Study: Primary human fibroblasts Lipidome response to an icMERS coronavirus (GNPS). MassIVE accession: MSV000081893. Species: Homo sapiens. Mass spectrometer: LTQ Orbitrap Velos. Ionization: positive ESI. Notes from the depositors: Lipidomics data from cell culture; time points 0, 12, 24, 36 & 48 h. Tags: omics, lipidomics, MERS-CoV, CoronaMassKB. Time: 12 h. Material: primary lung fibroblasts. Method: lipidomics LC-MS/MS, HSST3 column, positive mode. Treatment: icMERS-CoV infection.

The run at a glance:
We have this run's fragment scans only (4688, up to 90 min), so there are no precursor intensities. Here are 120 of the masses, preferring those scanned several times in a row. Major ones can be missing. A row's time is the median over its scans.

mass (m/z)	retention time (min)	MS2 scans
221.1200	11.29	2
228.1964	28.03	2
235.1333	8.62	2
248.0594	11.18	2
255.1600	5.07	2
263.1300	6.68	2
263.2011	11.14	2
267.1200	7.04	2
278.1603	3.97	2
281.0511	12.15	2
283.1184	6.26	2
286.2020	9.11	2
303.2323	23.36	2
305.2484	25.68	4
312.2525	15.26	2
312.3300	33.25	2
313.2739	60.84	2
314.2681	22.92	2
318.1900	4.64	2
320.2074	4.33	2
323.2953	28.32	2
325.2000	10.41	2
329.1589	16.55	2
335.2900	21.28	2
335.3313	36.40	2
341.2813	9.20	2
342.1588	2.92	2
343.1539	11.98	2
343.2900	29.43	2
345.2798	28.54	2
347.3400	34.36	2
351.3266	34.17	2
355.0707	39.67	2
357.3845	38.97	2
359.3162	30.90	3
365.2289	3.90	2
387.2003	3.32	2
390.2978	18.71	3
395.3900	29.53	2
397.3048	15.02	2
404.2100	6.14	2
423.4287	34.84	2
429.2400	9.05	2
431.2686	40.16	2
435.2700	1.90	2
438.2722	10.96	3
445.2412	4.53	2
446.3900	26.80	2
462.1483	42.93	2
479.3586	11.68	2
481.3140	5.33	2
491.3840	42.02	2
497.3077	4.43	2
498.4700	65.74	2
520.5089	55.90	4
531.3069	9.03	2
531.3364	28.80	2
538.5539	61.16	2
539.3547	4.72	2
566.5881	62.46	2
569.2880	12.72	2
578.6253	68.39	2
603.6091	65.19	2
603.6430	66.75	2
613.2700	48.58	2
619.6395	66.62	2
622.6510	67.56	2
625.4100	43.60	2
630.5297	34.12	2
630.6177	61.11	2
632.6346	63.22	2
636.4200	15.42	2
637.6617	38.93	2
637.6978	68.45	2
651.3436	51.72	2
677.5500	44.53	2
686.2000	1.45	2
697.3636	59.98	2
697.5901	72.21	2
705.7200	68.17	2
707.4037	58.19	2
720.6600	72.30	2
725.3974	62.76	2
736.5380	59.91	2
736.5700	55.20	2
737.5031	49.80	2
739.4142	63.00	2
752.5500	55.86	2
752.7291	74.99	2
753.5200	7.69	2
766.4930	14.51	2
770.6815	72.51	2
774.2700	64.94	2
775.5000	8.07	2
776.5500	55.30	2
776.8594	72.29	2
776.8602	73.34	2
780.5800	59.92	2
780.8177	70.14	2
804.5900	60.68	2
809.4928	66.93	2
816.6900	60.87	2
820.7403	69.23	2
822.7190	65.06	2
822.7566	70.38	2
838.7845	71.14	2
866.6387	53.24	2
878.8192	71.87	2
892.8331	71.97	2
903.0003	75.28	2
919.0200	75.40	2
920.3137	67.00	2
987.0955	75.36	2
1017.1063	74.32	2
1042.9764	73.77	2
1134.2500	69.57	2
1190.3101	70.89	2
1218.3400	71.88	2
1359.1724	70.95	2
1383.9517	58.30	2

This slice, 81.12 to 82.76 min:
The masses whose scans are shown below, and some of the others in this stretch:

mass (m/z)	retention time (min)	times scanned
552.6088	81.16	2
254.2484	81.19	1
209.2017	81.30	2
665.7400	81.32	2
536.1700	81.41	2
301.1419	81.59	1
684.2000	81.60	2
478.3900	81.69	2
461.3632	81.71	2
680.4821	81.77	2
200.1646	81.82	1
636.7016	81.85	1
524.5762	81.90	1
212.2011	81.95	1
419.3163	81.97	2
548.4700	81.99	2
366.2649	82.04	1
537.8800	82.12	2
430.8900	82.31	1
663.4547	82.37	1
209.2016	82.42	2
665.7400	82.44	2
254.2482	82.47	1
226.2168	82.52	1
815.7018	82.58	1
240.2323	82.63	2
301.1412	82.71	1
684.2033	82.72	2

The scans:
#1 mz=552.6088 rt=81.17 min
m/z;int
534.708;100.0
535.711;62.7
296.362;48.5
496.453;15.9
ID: Ion formula probably C37H78NO+. A better scan would help confirm this.

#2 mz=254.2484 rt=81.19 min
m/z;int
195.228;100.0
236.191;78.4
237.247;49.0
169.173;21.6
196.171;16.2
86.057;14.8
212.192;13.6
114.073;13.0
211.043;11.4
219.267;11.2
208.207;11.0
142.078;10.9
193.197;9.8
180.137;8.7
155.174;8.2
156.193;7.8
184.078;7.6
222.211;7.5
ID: Ion formula probably C16H32NO+. Much of the strong signal is not assigned to this ion.

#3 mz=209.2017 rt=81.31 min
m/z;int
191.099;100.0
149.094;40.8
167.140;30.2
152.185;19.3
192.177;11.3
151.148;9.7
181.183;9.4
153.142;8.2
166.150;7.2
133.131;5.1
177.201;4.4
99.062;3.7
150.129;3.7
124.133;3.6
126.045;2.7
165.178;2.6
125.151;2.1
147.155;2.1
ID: Composition C13H25N2+; not identified further. A better scan would help confirm this. Much of the strong signal is not assigned to this ion.

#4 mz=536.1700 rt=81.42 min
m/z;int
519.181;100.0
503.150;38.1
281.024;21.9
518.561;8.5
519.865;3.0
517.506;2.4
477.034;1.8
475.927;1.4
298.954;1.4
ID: Likely siloxane background ion. A better scan would help confirm this. (p = 0.93)

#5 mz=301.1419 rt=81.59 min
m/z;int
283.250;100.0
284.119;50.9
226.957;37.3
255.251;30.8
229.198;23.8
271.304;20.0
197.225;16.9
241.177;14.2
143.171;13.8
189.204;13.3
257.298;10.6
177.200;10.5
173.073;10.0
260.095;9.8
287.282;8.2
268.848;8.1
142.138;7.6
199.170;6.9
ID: Ion formula probably C16H22NaO4+. A better scan would help confirm this.

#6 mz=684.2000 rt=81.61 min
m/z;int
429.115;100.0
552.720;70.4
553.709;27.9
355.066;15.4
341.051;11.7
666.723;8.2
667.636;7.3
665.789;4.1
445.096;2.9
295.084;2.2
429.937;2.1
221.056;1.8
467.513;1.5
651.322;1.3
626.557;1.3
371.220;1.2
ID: Likely siloxane background ion. A better scan would help confirm this. (p = 0.93)

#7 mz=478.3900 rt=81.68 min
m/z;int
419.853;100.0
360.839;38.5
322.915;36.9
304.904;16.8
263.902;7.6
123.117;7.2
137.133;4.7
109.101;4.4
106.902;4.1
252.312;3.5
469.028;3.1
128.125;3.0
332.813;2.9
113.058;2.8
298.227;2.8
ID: Ion formula probably C29H52NO4+. A better scan would help confirm this. Much of the strong signal is not assigned to this ion.

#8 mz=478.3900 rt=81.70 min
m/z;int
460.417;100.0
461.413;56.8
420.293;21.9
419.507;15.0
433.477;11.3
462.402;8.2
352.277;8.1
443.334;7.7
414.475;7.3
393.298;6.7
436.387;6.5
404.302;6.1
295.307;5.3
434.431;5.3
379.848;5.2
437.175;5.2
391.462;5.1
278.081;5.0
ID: Ion formula probably C29H52NO4+. A better scan would help confirm this. Much of the strong signal is not assigned to this ion.

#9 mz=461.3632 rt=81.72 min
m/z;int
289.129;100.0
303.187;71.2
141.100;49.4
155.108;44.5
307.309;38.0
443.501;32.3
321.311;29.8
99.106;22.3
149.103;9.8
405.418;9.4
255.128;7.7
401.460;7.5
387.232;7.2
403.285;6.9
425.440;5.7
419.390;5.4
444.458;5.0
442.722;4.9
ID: Composition C29H49O4+; not identified further. A better scan would help confirm this. Much of the strong signal is not assigned to this ion.

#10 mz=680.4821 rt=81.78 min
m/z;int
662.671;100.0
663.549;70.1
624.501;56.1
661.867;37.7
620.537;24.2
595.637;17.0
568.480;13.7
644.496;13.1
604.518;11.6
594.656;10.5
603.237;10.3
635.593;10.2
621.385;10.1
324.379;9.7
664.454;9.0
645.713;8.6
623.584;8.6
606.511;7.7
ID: Ion formula probably C42H67NO4P+. This ion alone may not settle the call.

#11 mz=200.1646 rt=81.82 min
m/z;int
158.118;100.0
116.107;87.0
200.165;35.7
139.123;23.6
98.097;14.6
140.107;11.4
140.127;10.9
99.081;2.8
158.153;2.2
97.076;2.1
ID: C11H22NO2+; most likely C11H21NO2 as [M+H]+. No structure assigned. (p = 0.74).
Peak formulas, by exact mass: 200.165 C11H22NO2+ (precursor); 158.118 C8H16NO2+ (C3H6 lost); 140.107 C8H14NO+ (C3H8O lost); 116.107 C6H14NO+ (C5H8O lost); 98.097 C6H12N+ (C5H10O2 lost)

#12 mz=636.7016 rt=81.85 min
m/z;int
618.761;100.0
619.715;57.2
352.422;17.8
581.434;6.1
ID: Likely inorganic or metal-containing ion. (p = 0.80)

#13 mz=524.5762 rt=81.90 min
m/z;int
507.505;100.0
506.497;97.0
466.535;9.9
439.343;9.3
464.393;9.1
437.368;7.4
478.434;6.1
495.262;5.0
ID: Ion formula probably C35H74NO+. A better scan would help confirm this.

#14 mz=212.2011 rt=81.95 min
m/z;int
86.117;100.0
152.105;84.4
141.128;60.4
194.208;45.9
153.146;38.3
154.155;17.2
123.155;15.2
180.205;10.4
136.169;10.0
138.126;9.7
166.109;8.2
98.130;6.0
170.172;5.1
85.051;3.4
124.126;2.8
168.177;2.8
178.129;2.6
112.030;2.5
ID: Ion formula probably C13H26NO+. A better scan would help confirm this. Much of the strong signal is not assigned to this ion.

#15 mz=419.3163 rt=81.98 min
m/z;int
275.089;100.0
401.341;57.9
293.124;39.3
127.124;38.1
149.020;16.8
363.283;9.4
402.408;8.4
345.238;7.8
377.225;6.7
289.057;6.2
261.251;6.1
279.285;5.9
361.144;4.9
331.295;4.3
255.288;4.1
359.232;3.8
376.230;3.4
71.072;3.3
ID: Ion formula probably C26H43O4+. A better scan would help confirm this. Much of the strong signal is not assigned to this ion.

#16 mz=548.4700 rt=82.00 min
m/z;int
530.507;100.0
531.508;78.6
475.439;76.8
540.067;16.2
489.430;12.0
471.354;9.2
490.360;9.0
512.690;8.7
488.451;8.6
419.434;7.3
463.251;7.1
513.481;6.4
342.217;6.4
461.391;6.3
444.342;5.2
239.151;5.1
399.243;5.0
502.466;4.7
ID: Ion formula probably C34H62NO4+. A better scan would help confirm this.

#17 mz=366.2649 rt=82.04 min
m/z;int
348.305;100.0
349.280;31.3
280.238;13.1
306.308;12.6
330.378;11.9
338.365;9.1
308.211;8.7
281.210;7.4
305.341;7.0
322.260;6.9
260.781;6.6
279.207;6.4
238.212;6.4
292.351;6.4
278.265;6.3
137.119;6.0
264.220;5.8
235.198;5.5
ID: Ion formula probably C21H36NO4+. A better scan would help confirm this. Much of the strong signal is not assigned to this ion.

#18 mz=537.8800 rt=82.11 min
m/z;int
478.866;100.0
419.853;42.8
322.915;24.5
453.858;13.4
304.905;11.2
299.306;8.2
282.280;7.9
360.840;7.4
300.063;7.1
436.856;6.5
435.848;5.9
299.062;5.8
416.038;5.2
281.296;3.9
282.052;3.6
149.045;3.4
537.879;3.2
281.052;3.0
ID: Likely inorganic or metal-containing ion. (p = 0.80)

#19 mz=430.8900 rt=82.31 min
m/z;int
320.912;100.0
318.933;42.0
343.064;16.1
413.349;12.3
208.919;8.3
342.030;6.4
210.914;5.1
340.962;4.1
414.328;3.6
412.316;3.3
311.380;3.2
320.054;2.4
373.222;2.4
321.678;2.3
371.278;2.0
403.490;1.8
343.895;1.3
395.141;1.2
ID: Likely inorganic or metal-containing ion. A better scan would help confirm this. (p = 0.63)

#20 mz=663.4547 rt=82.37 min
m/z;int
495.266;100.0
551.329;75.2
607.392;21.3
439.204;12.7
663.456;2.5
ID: Likely Tris(2,4-di-tert-butylphenyl)phosphate, CC(C)(C)c1ccc(OP(=O)(Oc2ccc(C(C)(C)C)cc2C(C)(C)C)Oc2ccc(C(C)(C)C)cc2C(C)(C)C)c(C(C)(C)C)c1 or a close isomer (C42H63O4P, [M+H]+). (p = 0.75).
Peak formulas, by exact mass: 663.456 C42H64O4P+ (precursor); 607.392 C38H56O4P+ (C4H8 lost); 551.329 C34H48O4P+ (C8H16 lost); 495.266 C30H40O4P+ (C12H24 lost); 439.204 C26H32O4P+
Structure candidates for C42H63O4P [M+H]+, most likely first: Tris(2,4-di-tert-butylphenyl)phosphate, CC(C)(C)c1ccc(OP(=O)(Oc2ccc(C(C)(C)C)cc2C(C)(C)C)Oc2ccc(C(C)(C)C)cc2C(C)(C)C)c(C(C)(C)C)c1, p=0.49; tris(3,5-ditert-butylphenyl) phosphate, CC(C)(C)c1cc(OP(=O)(Oc2cc(C(C)(C)C)cc(C(C)(C)C)c2)Oc2cc(C(C)(C)C)cc(C(C)(C)C)c2)cc(C(C)(C)C)c1, p=0.04; none of these, p=0.47

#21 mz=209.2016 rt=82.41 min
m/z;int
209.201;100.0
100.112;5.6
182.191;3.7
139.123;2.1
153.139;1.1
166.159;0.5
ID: C13H25N2+; most likely C13H24N2 as [M+H]+. No structure assigned. (p = 0.82).
Peak formulas, by exact mass: 209.201 C13H25N2+ (precursor); 182.191 C12H24N+ (HCN lost); 166.159 C11H20N+ (C2H5N lost); 153.139 C9H17N2+ (C4H8 lost); 139.123 C8H15N2+ (C5H10 lost); 100.112 C6H14N+ (C7H11N lost)

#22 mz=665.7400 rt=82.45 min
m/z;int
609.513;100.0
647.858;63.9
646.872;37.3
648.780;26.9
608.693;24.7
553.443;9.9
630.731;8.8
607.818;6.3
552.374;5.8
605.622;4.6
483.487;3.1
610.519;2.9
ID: Likely inorganic or metal-containing ion. (p = 0.80)

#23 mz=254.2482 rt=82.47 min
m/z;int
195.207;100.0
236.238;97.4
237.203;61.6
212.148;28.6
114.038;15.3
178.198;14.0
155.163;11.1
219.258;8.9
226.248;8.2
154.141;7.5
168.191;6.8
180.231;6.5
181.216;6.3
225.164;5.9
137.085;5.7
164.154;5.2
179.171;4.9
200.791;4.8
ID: Ion formula probably C16H32NO+. A better scan would help confirm this. Much of the strong signal is not assigned to this ion.

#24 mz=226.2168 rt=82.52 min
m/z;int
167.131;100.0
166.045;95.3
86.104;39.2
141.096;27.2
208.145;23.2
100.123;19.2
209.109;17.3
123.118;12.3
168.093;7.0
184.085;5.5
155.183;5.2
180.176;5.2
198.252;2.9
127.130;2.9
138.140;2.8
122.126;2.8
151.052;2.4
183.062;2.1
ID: Ion formula probably C14H28NO+. A better scan would help confirm this. Much of the strong signal is not assigned to this ion.

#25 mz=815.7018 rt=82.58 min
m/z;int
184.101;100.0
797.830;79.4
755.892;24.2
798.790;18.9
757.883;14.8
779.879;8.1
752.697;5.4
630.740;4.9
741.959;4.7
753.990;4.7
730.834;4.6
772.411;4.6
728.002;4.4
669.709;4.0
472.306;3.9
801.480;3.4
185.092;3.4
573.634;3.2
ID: Ion formula probably C47H96N2O6P+. A better scan would help confirm this.

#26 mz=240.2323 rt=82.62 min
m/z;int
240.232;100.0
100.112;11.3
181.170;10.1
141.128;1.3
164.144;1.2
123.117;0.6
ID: Ion formula probably C15H30NO+. (p = 0.64).
Peak formulas, by exact mass: 240.232 C15H30NO+ (precursor); 141.128 C9H17O+ (C6H13N lost); 123.117 C9H15+ (C6H15NO lost); 100.112 C6H14N+ (C9H16O lost)

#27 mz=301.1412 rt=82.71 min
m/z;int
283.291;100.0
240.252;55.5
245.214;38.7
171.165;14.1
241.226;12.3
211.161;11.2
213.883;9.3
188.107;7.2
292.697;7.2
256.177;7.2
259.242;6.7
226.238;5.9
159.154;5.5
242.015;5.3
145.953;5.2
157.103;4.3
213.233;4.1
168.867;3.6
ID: Composition C16H22NaO4+; not identified further. This ion alone may not settle the call.

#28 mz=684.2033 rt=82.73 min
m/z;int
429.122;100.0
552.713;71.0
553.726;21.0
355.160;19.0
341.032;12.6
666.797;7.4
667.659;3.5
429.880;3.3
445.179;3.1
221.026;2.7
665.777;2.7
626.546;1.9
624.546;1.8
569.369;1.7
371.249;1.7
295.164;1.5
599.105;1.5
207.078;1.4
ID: Likely siloxane background ion. A better scan would help confirm this. (p = 0.93)

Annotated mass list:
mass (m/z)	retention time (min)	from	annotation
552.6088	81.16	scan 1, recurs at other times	tentatively C37H78NO+ (perhaps background, or a peak's tail)
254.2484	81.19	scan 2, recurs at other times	tentatively C16H32NO+ (the spectrum may be mixed) (perhaps background, or a peak's tail)
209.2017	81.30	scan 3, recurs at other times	probably C13H25N2+ (the spectrum may be mixed) (perhaps background, or a peak's tail)
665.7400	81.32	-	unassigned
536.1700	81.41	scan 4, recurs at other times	probably a siloxane background ion (perhaps background, or a peak's tail)
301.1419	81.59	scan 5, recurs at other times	tentatively C16H22NaO4+ (perhaps background, or a peak's tail)
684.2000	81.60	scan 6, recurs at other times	probably a siloxane background ion (perhaps background, or a peak's tail)
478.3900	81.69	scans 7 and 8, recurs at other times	tentatively C29H52NO4+ (the spectrum may be mixed) (perhaps background, or a peak's tail)
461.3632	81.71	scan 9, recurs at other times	probably C29H49O4+ (the spectrum may be mixed) (perhaps background, or a peak's tail)
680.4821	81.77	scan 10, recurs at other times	tentatively C42H67NO4P+ (perhaps background, or a peak's tail)
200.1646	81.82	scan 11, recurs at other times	probably C11H21NO2 [M+H]+ (perhaps background, or a peak's tail)
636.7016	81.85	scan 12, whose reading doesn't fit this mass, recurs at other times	unassigned (perhaps background, or a peak's tail)
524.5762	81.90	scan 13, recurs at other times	tentatively C35H74NO+ (perhaps background, or a peak's tail)
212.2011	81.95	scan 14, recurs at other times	tentatively C13H26NO+ (the spectrum may be mixed) (perhaps background, or a peak's tail)
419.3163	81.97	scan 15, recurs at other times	tentatively C26H43O4+ (the spectrum may be mixed) (perhaps background, or a peak's tail)
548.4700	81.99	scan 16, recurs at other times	tentatively C34H62NO4+ (perhaps background, or a peak's tail)
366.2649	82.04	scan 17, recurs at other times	tentatively C21H36NO4+ (the spectrum may be mixed) (perhaps background, or a peak's tail)
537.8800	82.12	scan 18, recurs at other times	probably an inorganic or metal-containing ion (perhaps background, or a peak's tail)
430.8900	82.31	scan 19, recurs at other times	probably an inorganic or metal-containing ion (perhaps background, or a peak's tail)
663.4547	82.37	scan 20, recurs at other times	likely Tris(2,4-di-tert-butylphenyl)phosphate or an isomer, C42H63O4P [M+H]+, usually a lab contaminant (perhaps background, or a peak's tail)
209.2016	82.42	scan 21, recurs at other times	probably C13H24N2 [M+H]+ (perhaps background, or a peak's tail)
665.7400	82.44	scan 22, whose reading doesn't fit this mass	unassigned
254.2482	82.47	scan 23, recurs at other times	tentatively C16H32NO+ (the spectrum may be mixed) (perhaps background, or a peak's tail)
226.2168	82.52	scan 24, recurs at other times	tentatively C14H28NO+ (the spectrum may be mixed) (perhaps background, or a peak's tail)
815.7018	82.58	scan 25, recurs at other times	tentatively C47H96N2O6P+ (perhaps background, or a peak's tail)
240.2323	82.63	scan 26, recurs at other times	tentatively C15H30NO+ (perhaps background, or a peak's tail)
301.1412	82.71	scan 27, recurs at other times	probably C16H22NaO4+ (perhaps background, or a peak's tail)
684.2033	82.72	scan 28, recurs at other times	probably a siloxane background ion (perhaps background, or a peak's tail)